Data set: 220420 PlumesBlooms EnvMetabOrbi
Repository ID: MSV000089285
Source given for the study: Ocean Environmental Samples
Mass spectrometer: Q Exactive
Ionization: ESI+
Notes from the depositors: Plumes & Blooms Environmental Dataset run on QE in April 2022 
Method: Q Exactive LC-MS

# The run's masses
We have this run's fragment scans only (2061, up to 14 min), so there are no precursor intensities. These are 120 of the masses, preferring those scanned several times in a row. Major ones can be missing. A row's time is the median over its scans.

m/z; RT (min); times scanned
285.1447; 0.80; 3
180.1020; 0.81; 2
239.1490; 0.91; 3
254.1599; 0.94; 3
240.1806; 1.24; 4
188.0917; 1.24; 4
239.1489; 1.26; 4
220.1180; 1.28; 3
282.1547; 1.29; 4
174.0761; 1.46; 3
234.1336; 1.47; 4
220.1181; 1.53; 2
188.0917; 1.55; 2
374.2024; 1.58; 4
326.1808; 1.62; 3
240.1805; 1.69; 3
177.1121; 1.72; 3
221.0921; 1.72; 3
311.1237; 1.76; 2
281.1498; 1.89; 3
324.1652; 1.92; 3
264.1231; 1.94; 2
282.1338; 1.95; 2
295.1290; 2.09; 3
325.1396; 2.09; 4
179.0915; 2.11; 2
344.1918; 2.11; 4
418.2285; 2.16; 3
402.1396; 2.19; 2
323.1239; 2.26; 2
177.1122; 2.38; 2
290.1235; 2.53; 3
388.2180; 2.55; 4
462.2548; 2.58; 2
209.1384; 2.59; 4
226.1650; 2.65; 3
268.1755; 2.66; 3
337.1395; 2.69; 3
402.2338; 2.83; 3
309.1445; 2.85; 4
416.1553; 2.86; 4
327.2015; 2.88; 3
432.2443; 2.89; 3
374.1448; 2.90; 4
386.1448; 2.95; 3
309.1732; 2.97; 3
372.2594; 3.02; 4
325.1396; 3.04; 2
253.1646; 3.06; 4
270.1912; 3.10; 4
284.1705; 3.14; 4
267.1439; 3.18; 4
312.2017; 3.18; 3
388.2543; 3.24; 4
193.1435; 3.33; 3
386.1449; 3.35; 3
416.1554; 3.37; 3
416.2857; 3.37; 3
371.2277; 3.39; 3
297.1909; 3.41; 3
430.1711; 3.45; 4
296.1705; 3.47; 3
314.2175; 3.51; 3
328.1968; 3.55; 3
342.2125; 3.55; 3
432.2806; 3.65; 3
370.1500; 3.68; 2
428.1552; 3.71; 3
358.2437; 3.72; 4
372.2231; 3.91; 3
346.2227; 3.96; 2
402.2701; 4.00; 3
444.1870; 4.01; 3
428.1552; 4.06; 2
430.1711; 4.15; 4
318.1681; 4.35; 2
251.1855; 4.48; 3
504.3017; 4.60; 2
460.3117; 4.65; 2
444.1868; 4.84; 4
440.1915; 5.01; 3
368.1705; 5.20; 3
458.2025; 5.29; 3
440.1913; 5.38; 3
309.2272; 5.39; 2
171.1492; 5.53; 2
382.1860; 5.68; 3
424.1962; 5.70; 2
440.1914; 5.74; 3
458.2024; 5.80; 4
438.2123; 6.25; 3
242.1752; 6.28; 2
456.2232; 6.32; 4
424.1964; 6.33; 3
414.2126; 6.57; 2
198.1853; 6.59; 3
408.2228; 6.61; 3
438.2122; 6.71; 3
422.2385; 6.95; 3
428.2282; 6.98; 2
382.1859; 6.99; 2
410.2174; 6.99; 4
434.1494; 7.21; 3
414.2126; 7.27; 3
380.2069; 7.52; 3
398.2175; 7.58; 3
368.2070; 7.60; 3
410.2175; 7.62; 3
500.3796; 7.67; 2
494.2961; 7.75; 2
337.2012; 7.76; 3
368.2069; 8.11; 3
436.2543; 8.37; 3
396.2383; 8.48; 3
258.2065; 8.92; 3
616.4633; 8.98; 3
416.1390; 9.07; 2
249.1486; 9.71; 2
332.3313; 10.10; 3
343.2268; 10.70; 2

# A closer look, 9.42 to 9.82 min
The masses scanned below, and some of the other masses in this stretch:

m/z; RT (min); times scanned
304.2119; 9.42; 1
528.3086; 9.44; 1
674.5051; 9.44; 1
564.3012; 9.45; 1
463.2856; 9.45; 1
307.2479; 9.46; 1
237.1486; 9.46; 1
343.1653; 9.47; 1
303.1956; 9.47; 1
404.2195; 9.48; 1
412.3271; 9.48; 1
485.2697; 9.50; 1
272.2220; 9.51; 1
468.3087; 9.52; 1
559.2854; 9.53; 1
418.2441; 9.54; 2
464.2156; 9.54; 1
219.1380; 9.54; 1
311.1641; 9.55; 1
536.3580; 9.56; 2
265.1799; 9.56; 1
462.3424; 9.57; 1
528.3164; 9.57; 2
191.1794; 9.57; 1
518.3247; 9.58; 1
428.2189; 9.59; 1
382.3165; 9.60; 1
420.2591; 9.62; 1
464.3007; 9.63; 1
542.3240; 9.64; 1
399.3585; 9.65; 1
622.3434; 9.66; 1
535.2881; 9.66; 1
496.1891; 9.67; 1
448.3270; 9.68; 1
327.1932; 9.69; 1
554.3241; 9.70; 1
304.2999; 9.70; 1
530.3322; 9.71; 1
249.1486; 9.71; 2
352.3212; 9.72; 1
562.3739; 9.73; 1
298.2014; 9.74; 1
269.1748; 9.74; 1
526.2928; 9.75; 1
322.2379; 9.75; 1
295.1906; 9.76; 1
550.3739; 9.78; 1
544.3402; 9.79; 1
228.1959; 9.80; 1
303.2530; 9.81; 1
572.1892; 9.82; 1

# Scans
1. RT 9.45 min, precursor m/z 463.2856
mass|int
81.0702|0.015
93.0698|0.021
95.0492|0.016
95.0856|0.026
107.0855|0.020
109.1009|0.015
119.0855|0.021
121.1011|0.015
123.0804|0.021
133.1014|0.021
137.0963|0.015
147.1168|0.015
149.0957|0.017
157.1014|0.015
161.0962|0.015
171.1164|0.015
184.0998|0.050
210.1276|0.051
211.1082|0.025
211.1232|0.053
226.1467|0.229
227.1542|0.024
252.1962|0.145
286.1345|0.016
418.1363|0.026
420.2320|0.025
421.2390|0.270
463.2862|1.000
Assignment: Mass differences fit C3H6 to 421.2390. Low-mass fragments fit 171.1164 C13H15+, 157.1014 C12H13+, 147.1168 C11H15+, 137.0963 C9H13O+, 133.1014 C10H13+, 123.0804 C8H11O+, 121.1011 C9H13+, 119.0855 C9H11+, 109.1009 C8H13+, 107.0855 C8H11+, 95.0856 C7H11+, 95.0492 C6H7O+, 93.0698 C7H9+, 81.0702 C6H9+.

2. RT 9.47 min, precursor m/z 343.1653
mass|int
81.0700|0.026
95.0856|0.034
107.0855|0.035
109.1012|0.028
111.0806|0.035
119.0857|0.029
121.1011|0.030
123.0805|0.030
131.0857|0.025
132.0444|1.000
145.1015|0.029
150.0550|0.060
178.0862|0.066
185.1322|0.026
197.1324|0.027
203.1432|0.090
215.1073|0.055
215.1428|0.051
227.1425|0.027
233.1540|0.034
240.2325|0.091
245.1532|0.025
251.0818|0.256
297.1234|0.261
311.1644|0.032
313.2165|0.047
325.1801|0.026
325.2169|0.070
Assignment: [M+H]+ of C19H22N2O4; a weak lead is CCOC(=O)Nc1ccccc1Cc1ccccc1NC(=O)OCC or something close to it. Confidence 0.51. Class: Benzene and substituted derivatives.
Ranked candidates for C19H22N2O4 [M+H]+: 18% CCOC(=O)Nc1ccccc1Cc1ccccc1NC(=O)OCC; 9% CCOC(=O)Nc1ccc(Cc2ccc(NC(=O)OCC)cc2)cc1; 73% something else
Annotated peaks: 297.1234 C17H17N2O3+ (C2H6O lost); 215.1428 C15H19O+; 215.1073 C14H15O2+; 203.1432 C14H19O+; 178.0862 C10H12NO2+; 150.0550 C8H8NO2+; 132.0444 C8H6NO+

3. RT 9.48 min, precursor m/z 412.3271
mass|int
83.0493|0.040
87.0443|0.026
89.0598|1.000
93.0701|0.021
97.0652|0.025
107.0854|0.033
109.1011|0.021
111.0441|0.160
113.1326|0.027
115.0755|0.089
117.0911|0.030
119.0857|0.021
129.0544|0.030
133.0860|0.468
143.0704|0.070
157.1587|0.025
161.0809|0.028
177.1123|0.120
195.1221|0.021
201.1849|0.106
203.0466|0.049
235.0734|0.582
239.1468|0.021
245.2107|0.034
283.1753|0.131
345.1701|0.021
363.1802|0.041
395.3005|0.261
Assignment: Ion C20H46NO7+, likely [M+NH4]+ of C20H42O7; structure open. Confidence 0.90. Class: Organooxygen compounds. This scan alone may not settle the call.
Ranked candidates for C20H42O7 [M+NH4]+: 34% CCCCCCCCOCCOCCOCCOCCOCCOCCO; 3% CCCCC(CC)COCCOCCOCCOCCOCCOCCO; 63% something else
Annotated peaks: 395.3005 C20H43O7+ (NH3 lost); 283.1753 C12H27O7+; 201.1849 C12H25O2+; 177.1123 C8H17O4+; 143.0704 C7H11O3+; 133.0860 C6H13O3+; 115.0755 C6H11O2+; 111.0441 C6H7O2+; 89.0598 C4H9O2+

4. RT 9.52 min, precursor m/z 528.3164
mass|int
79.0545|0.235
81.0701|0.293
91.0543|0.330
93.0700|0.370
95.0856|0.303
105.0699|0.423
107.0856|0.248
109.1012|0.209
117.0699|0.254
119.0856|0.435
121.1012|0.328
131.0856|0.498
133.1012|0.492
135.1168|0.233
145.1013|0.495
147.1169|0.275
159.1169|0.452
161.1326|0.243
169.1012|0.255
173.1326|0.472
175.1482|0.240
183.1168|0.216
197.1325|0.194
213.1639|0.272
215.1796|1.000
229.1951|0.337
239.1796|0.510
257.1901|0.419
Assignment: Ion formula probably C27H46NO9+. Confidence 0.60.
Annotated peaks: 257.1901 C18H25O+; 239.1796 C18H23+; 229.1951 C17H25+; 215.1796 C16H23+; 213.1639 C16H21+; 197.1325 C15H17+; 183.1168 C14H15+; 175.1482 C13H19+; 173.1326 C13H17+; 169.1012 C13H13+; 161.1326 C12H17+; 159.1169 C12H15+; 147.1169 C11H15+; 145.1013 C11H13+; 135.1168 C10H15+; 133.1012 C10H13+; 131.0856 C10H11+; 121.1012 C9H13+; 119.0856 C9H11+; 117.0699 C9H9+; 109.1012 C8H13+; 107.0856 C8H11+; 105.0699 C8H9+; 95.0856 C7H11+; 93.0700 C7H9+; 91.0543 C7H7+; 81.0701 C6H9+; 79.0545 C6H7+

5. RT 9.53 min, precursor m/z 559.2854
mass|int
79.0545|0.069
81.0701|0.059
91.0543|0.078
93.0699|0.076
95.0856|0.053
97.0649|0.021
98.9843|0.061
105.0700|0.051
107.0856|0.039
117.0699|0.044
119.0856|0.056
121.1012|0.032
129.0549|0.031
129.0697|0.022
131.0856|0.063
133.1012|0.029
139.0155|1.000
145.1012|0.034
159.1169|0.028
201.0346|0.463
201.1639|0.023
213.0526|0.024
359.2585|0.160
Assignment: Ion formula probably C28H48O7PS+. Confidence 0.85.
Annotated peaks: 359.2585 C23H35O3+; 139.0155 C3H8O4P+; 131.0856 C10H11+; 119.0856 C9H11+; 117.0699 C9H9+; 105.0700 C8H9+; 98.9843 H4O4P+; 95.0856 C7H11+; 93.0699 C7H9+; 91.0543 C7H7+; 81.0701 C6H9+; 79.0545 C6H7+

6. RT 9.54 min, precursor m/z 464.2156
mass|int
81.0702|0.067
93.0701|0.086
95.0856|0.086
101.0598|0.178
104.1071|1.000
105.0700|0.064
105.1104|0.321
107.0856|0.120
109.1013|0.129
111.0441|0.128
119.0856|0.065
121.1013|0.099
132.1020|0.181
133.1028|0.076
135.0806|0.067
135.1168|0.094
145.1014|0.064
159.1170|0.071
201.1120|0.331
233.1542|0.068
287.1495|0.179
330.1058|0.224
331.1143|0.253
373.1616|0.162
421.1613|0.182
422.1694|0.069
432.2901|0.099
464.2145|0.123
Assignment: Low-mass fragments fit 159.1170 C12H15+, 145.1014 C11H13+, 135.1168 C10H15+, 135.0806 C9H11O+, 132.1020 C6H14NO2+, 121.1013 C9H13+, 119.0856 C9H11+, 111.0441 C6H7O2+, 109.1013 C8H13+, 107.0856 C8H11+, 105.0700 C8H9+, 104.1071 C5H14NO+, 101.0598 C5H9O2+, 95.0856 C7H11+, 93.0701 C7H9+, 81.0702 C6H9+. Commonly read as 104.1071 (choline), though other structures fit.

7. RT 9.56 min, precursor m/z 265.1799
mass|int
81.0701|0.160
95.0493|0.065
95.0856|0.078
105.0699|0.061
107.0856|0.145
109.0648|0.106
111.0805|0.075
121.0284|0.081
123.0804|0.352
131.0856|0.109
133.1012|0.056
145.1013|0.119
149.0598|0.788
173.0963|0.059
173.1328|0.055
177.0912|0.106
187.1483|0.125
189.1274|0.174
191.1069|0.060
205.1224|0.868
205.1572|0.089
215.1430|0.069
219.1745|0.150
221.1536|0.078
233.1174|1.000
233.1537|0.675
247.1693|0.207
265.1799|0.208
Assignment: Ion C16H25O3+, likely [M+H]+ of C16H24O3; structure open. Confidence 0.83.
Annotated peaks: 265.1799 C16H25O3+ (precursor); 247.1693 C16H23O2+ (H2O lost); 233.1537 C15H21O2+ (CH4O lost); 221.1536 C14H21O2+ (C2H4O lost); 219.1745 C15H23O+ (CH2O2 lost); 215.1430 C15H19O+; 205.1224 C13H17O2+ (C3H8O lost); 191.1069 C12H15O2+ (C4H10O lost); 189.1274 C13H17O+ (C3H8O2 lost); 187.1483 C14H19+ (C2H6O3 lost); 177.0912 C11H13O2+ (C5H12O lost); 173.1328 C13H17+ (C3H8O3 lost); 149.0598 C9H9O2+; 145.1013 C11H13+; 133.1012 C10H13+; 131.0856 C10H11+; 123.0804 C8H11O+; 121.0284 C7H5O2+; 111.0805 C7H11O+; 109.0648 C7H9O+; 107.0856 C8H11+; 105.0699 C8H9+; 95.0856 C7H11+; 95.0493 C6H7O+; 81.0701 C6H9+

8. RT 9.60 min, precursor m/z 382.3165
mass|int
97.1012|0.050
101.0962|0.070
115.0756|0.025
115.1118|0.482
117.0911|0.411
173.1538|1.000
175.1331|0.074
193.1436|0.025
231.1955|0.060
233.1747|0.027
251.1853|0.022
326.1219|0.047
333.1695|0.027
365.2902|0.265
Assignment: Ion C19H44NO6+, likely [M+NH4]+ of C19H40O6; structure open. Confidence 0.98. Class: Organooxygen compounds.
Ranked candidates for C19H40O6 [M+NH4]+: 47% 5,8,11,14-tetramethyl-4,7,10,13,16-pentaoxaicosan-2-ol, CCCCOCC(C)OCC(C)OCC(C)OCC(C)OCC(C)O; 11% CCCCOC(C)COC(C)COC(C)COC(C)COC(C)CO; 9% CC(C)COC(C)COC(C)COC(C)COC(C)COC(C)CO; 33% something else
Annotated peaks: 365.2902 C19H41O6+ (NH3 lost); 175.1331 C9H19O3+; 173.1538 C10H21O2+; 117.0911 C6H13O2+; 115.1118 C7H15O+; 101.0962 C6H13O+; 97.1012 C7H13+

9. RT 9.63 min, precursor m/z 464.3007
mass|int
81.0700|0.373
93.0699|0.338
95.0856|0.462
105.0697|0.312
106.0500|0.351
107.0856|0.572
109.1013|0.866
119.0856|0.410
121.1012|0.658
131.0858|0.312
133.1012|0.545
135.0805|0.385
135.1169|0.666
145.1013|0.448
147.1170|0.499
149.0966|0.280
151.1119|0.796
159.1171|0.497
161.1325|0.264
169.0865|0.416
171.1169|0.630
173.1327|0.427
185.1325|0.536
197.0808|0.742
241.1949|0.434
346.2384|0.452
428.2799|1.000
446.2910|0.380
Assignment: Ion formula C26H42NO6+; adduct and structure open. Confidence 1.00.
Annotated peaks: 446.2910 C26H40NO5+ (H2O lost); 428.2799 C26H38NO4+ (2 H2O lost); 346.2384 C21H32NO3+; 241.1949 C18H25+; 197.0808 C10H13O4+; 185.1325 C14H17+; 173.1327 C13H17+; 171.1169 C13H15+; 169.0865 C9H13O3+; 161.1325 C12H17+; 159.1171 C12H15+; 151.1119 C10H15O+; 149.0966 C10H13O+; 147.1170 C11H15+; 145.1013 C11H13+; 135.1169 C10H15+; 135.0805 C9H11O+; 133.1012 C10H13+; 131.0858 C10H11+; 121.1012 C9H13+; 119.0856 C9H11+; 109.1013 C8H13+; 107.0856 C8H11+; 106.0500 C3H8NO3+; 105.0697 C8H9+; 95.0856 C7H11+; 93.0699 C7H9+; 81.0700 C6H9+

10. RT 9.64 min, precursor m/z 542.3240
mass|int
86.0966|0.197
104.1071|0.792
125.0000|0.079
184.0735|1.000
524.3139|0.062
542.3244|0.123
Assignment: lysophosphatidylcholine; LPC 20:5; C28H48NO7P; [M+H]+. Double-bond position and branching are not determined.
Annotated peaks: 542.3244 C28H49NO7P+ (precursor); 524.3139 C28H47NO6P+ (H2O lost); 184.0735 C5H15NO4P+; 125.0000 C2H6O4P+; 104.1071 C5H14NO+; 86.0966 C5H12N+

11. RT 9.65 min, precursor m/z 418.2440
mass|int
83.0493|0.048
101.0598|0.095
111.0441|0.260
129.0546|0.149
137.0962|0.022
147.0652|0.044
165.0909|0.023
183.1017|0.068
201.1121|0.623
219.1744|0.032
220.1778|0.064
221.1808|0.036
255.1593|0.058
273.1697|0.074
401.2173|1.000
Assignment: Ion formula C20H36NO8+; adduct and structure open. Confidence 1.00. Class: Carboxylic acids and derivatives.
Annotated peaks: 401.2173 C20H33O8+ (NH3 lost); 273.1697 C14H25O5+; 255.1593 C14H23O4+; 201.1121 C10H17O4+; 183.1017 C10H15O3+; 147.0652 C6H11O4+; 129.0546 C6H9O3+; 111.0441 C6H7O2+; 101.0598 C5H9O2+; 83.0493 C5H7O+

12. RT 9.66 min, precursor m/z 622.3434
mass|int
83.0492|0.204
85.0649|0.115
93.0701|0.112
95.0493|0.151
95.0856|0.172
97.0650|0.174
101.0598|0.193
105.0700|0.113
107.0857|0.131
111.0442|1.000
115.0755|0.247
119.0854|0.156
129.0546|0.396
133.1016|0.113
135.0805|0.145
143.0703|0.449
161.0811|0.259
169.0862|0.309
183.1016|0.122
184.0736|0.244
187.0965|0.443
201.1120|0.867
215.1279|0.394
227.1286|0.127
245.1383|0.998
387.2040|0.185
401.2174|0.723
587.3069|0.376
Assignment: Ion C29H52NO13+, likely [M+NH4]+ of C29H48O13; structure open. Confidence 0.97.
Annotated peaks: 587.3069 C29H47O12+ (H2O + NH3 lost); 401.2174 C20H33O8+; 245.1383 C12H21O5+; 227.1286 C12H19O4+; 215.1279 C11H19O4+; 201.1120 C10H17O4+; 187.0965 C9H15O4+; 183.1016 C10H15O3+; 169.0862 C9H13O3+; 161.0811 C7H13O4+; 143.0703 C7H11O3+; 135.0805 C9H11O+; 133.1016 C10H13+; 129.0546 C6H9O3+; 119.0854 C9H11+; 115.0755 C6H11O2+; 111.0442 C6H7O2+; 107.0857 C8H11+; 105.0700 C8H9+; 101.0598 C5H9O2+; 97.0650 C6H9O+; 95.0856 C7H11+; 95.0493 C6H7O+; 93.0701 C7H9+; 85.0649 C5H9O+; 83.0492 C5H7O+

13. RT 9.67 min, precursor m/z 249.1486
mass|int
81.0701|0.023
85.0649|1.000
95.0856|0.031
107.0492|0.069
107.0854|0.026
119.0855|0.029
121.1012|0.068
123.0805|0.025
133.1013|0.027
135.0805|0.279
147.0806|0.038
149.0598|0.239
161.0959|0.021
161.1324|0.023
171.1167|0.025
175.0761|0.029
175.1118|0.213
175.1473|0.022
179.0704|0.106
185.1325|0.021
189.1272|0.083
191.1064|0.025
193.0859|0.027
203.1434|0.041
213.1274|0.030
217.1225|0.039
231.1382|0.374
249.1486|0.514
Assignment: Ion C15H21O3+, likely [M+H]+ of C15H20O3; structure open. Confidence 0.90.
Annotated peaks: 249.1486 C15H21O3+ (precursor); 231.1382 C15H19O2+ (H2O lost); 203.1434 C14H19O+ (CH2O2 lost); 189.1272 C13H17O+ (C2H4O2 lost); 179.0704 C10H11O3+ (C5H10 lost); 175.1118 C12H15O+ (C3H6O2 lost); 149.0598 C9H9O2+; 135.0805 C9H11O+; 121.1012 C9H13+; 107.0492 C7H7O+; 85.0649 C5H9O+

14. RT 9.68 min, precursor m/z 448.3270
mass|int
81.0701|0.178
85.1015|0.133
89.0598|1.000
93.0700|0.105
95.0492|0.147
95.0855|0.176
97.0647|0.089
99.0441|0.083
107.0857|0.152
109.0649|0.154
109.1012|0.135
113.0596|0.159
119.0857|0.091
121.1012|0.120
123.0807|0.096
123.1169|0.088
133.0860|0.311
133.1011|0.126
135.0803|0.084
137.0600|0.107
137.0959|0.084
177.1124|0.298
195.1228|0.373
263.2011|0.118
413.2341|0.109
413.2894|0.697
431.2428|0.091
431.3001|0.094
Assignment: Ion formula probably C23H46NO7+. Confidence 0.81.
Annotated peaks: 431.3001 C23H43O7+ (NH3 lost); 413.2894 C23H41O6+ (H2O + NH3 lost); 195.1228 C8H19O5+; 177.1124 C8H17O4+; 137.0959 C9H13O+; 137.0600 C8H9O2+; 135.0803 C9H11O+; 133.1011 C10H13+; 133.0860 C6H13O3+; 123.1169 C9H15+; 123.0807 C8H11O+; 121.1012 C9H13+; 119.0857 C9H11+; 113.0596 C6H9O2+; 109.1012 C8H13+; 109.0649 C7H9O+; 107.0857 C8H11+; 99.0441 C5H7O2+; 97.0647 C6H9O+; 95.0855 C7H11+; 95.0492 C6H7O+; 93.0700 C7H9+; 89.0598 C4H9O2+; 85.1015 C6H13+; 81.0701 C6H9+

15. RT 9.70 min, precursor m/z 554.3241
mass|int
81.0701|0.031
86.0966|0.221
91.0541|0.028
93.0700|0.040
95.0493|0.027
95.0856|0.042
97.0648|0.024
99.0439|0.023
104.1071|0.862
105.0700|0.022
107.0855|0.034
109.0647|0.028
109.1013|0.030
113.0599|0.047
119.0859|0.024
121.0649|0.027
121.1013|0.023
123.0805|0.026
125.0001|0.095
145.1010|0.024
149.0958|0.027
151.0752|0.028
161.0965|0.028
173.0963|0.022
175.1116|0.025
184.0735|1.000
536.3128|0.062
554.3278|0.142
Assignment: Level 3: LPC 21:6 | C29H48NO7P | [M+H]+. The chain is known only by its carbons and double bonds.
Annotated peaks: 554.3278 C29H49NO7P+ (precursor); 536.3128 C29H47NO6P+ (H2O lost); 184.0735 C5H15NO4P+; 125.0001 C2H6O4P+; 113.0599 C6H9O2+; 104.1071 C5H14NO+; 95.0856 C7H11+; 86.0966 C5H12N+

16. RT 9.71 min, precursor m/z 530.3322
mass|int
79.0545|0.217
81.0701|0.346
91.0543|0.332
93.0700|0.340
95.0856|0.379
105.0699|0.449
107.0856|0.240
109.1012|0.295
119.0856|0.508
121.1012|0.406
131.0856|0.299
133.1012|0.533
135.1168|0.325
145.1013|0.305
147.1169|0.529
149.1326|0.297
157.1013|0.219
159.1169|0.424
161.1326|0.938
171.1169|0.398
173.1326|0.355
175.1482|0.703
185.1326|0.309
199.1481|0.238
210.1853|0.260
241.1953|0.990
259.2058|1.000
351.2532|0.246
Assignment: Ion formula C27H48NO9+; adduct and structure open. Confidence 0.97.
Annotated peaks: 351.2532 C21H35O4+; 259.2058 C18H27O+; 241.1953 C18H25+; 210.1853 C13H24NO+; 199.1481 C15H19+; 185.1326 C14H17+; 175.1482 C13H19+; 173.1326 C13H17+; 171.1169 C13H15+; 161.1326 C12H17+; 159.1169 C12H15+; 157.1013 C12H13+; 149.1326 C11H17+; 147.1169 C11H15+; 145.1013 C11H13+; 135.1168 C10H15+; 133.1012 C10H13+; 131.0856 C10H11+; 121.1012 C9H13+; 119.0856 C9H11+; 109.1012 C8H13+; 107.0856 C8H11+; 105.0699 C8H9+; 95.0856 C7H11+; 93.0700 C7H9+; 91.0543 C7H7+; 81.0701 C6H9+; 79.0545 C6H7+

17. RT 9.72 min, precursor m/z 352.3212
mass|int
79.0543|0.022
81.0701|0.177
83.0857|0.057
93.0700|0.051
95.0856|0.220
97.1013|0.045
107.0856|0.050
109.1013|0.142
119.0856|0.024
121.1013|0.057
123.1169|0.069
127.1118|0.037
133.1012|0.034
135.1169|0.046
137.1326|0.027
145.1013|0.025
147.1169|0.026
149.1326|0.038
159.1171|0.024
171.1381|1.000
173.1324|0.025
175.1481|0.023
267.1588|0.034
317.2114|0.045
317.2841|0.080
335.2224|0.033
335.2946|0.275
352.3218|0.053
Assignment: Ion formula C22H42NO2+; adduct and structure open. Confidence 1.00.
Annotated peaks: 352.3218 C22H42NO2+ (precursor); 335.2946 C22H39O2+ (NH3 lost); 317.2841 C22H37O+ (H2O + NH3 lost); 171.1381 C10H19O2+; 135.1169 C10H15+; 123.1169 C9H15+; 121.1013 C9H13+; 109.1013 C8H13+; 107.0856 C8H11+; 97.1013 C7H13+; 95.0856 C7H11+; 93.0700 C7H9+; 83.0857 C6H11+; 81.0701 C6H9+

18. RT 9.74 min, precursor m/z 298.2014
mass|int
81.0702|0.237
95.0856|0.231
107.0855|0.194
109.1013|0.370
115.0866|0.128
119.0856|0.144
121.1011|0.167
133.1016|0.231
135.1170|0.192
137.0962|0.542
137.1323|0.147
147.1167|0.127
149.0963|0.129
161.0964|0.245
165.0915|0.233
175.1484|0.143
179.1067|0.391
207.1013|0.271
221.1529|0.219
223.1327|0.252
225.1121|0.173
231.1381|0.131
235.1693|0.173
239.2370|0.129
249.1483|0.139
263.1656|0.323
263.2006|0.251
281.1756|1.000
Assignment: Ion formula C16H28NO4+; adduct and structure open. Confidence 1.00.
Annotated peaks: 281.1756 C16H25O4+ (NH3 lost); 249.1483 C15H21O3+; 235.1693 C15H23O2+ (CH5NO2 lost); 231.1381 C15H19O2+; 225.1121 C12H17O4+ (C4H11N lost); 223.1327 C13H19O3+ (C3H9NO lost); 221.1529 C14H21O2+ (C2H7NO2 lost); 179.1067 C11H15O2+; 175.1484 C13H19+; 165.0915 C10H13O2+; 161.0964 C11H13O+; 149.0963 C10H13O+; 147.1167 C11H15+; 137.1323 C10H17+; 137.0962 C9H13O+; 135.1170 C10H15+; 133.1016 C10H13+; 121.1011 C9H13+; 119.0856 C9H11+; 109.1013 C8H13+; 107.0855 C8H11+; 95.0856 C7H11+; 81.0702 C6H9+

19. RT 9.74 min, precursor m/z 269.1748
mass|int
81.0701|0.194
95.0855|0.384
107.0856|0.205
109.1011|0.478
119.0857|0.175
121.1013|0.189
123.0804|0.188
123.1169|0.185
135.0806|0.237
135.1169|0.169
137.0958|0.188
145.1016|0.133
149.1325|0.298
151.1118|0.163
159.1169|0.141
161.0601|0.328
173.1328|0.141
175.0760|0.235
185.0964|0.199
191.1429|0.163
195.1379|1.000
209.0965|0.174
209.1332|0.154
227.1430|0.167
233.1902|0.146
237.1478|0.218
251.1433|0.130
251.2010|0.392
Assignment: Ion formula C15H25O4+; adduct and structure open. Confidence 0.99.
Annotated peaks: 237.1478 C14H21O3+ (CH4O lost); 195.1379 C12H19O2+ (C3H6O2 lost); 191.1429 C13H19O+ (C2H6O3 lost); 185.0964 C13H13O+; 173.1328 C13H17+; 159.1169 C12H15+; 151.1118 C10H15O+; 149.1325 C11H17+; 145.1016 C11H13+; 137.0958 C9H13O+; 135.1169 C10H15+; 135.0806 C9H11O+; 123.1169 C9H15+; 123.0804 C8H11O+; 121.1013 C9H13+; 119.0857 C9H11+; 109.1011 C8H13+; 107.0856 C8H11+; 95.0855 C7H11+; 81.0701 C6H9+

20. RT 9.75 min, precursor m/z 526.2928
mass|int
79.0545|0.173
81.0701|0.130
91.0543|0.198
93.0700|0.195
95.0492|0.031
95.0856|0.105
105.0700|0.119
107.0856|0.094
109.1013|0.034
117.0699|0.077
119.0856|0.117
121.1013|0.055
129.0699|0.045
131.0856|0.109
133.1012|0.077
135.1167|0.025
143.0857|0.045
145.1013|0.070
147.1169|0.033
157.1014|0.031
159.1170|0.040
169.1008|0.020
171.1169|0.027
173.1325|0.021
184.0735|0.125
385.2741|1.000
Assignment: Ion formula C27H45NO7P+; adduct and structure open. Confidence 1.00. Class: Glycerophospholipids.
Annotated peaks: 385.2741 C25H37O3+; 184.0735 C5H15NO4P+; 145.1013 C11H13+; 143.0857 C11H11+; 133.1012 C10H13+; 131.0856 C10H11+; 129.0699 C10H9+; 121.1013 C9H13+; 119.0856 C9H11+; 117.0699 C9H9+; 107.0856 C8H11+; 105.0700 C8H9+; 95.0856 C7H11+; 93.0700 C7H9+; 91.0543 C7H7+; 81.0701 C6H9+; 79.0545 C6H7+

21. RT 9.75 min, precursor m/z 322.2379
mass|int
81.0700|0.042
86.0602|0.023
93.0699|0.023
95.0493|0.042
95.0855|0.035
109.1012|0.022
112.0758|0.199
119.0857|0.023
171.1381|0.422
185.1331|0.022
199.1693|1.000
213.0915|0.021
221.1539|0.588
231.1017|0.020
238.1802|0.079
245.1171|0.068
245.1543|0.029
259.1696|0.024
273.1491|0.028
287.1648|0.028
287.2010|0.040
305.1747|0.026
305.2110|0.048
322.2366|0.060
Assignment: Ion formula probably C19H32NO3+. Confidence 0.80.
Annotated peaks: 322.2366 C19H32NO3+ (precursor); 305.2110 C19H29O3+ (NH3 lost); 287.2010 C19H27O2+ (H2O + NH3 lost); 238.1802 C14H24NO2+ (C5H8O lost); 221.1539 C14H21O2+; 199.1693 C12H23O2+; 171.1381 C10H19O2+; 95.0493 C6H7O+; 81.0700 C6H9+

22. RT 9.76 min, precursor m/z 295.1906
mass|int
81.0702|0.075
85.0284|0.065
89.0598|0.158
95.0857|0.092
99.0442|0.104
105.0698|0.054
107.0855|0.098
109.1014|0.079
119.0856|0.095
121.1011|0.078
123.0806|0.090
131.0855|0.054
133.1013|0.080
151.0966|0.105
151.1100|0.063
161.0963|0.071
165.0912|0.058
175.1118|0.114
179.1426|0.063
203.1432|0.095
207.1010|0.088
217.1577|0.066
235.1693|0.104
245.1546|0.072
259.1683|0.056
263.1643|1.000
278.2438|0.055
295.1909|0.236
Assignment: Ion formula C17H27O4+; adduct and structure open. Confidence 1.00.
Annotated peaks: 295.1909 C17H27O4+ (precursor); 263.1643 C16H23O3+ (CH4O lost); 245.1546 C16H21O2+; 235.1693 C15H23O2+ (C2H4O2 lost); 207.1010 C12H15O3+ (C5H12O lost); 203.1432 C14H19O+ (C3H8O3 lost); 179.1426 C12H19O+; 175.1118 C12H15O+; 165.0912 C10H13O2+; 161.0963 C11H13O+; 151.0966 C6H15O4+; 133.1013 C10H13+; 131.0855 C10H11+; 123.0806 C8H11O+; 121.1011 C9H13+; 119.0856 C9H11+; 109.1014 C8H13+; 107.0855 C8H11+; 105.0698 C8H9+; 99.0442 C5H7O2+; 95.0857 C7H11+; 85.0284 C4H5O2+; 81.0702 C6H9+

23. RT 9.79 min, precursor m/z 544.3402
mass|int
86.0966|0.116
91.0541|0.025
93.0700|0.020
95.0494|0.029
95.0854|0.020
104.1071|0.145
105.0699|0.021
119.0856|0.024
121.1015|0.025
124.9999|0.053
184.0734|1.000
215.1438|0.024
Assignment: Fragments are those of a lysophosphatidylcholine. Mass fits LPC 20:4, C28H50NO7P, as [M+H]+.
Annotated peaks: 184.0734 C5H15NO4P+; 124.9999 C2H6O4P+; 104.1071 C5H14NO+; 86.0966 C5H12N+

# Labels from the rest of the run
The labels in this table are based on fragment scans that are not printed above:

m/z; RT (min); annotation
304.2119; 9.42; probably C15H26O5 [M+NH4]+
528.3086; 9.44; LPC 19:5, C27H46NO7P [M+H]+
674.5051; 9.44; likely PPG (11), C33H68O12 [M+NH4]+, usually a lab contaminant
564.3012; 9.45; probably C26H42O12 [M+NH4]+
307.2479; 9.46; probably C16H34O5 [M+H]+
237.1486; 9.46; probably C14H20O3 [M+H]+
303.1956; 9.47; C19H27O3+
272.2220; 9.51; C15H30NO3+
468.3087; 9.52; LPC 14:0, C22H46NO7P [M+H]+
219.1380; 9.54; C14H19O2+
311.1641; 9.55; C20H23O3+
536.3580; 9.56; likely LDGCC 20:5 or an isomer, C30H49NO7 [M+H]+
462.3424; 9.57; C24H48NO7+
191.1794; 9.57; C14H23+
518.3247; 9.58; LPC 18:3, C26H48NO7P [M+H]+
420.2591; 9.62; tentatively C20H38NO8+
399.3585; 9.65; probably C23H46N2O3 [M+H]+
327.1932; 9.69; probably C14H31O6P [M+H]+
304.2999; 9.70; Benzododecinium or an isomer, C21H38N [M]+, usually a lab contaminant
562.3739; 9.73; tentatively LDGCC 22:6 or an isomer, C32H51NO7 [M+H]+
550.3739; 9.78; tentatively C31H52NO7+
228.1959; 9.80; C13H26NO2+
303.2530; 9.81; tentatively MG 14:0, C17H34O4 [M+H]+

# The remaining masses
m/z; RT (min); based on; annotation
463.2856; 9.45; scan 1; no label
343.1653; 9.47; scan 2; tentatively CCOC(=O)Nc1ccccc1Cc1ccccc1NC(=O)OCC or an isomer, C19H22N2O4 [M+H]+, usually a lab contaminant
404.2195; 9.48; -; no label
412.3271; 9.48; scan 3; probably C20H42O7 [M+NH4]+
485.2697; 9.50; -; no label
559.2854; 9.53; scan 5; tentatively C28H48O7PS+
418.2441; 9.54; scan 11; C20H36NO8+
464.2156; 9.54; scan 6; no label
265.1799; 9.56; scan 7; probably C16H24O3 [M+H]+
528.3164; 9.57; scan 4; tentatively C27H46NO9+
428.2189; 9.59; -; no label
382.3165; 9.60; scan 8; probably C19H40O6 [M+NH4]+, in a PEG-type series, so probably a contaminant
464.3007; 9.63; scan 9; C26H42NO6+
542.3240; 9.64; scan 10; LPC 20:5, C28H48NO7P [M+H]+
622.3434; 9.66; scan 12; probably C29H48O13 [M+NH4]+
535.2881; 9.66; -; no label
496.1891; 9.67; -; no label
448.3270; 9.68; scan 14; tentatively C23H46NO7+
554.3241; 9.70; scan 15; LPC 21:6, C29H48NO7P [M+H]+
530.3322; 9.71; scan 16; C27H48NO9+
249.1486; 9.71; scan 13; probably C15H20O3 [M+H]+
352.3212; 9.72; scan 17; C22H42NO2+
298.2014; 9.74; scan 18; C16H28NO4+
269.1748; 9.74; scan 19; C15H25O4+
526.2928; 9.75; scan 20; C27H45NO7P+
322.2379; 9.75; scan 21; tentatively C19H32NO3+
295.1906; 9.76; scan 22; C17H27O4+
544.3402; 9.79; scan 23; LPC 20:4, C28H50NO7P [M+H]+
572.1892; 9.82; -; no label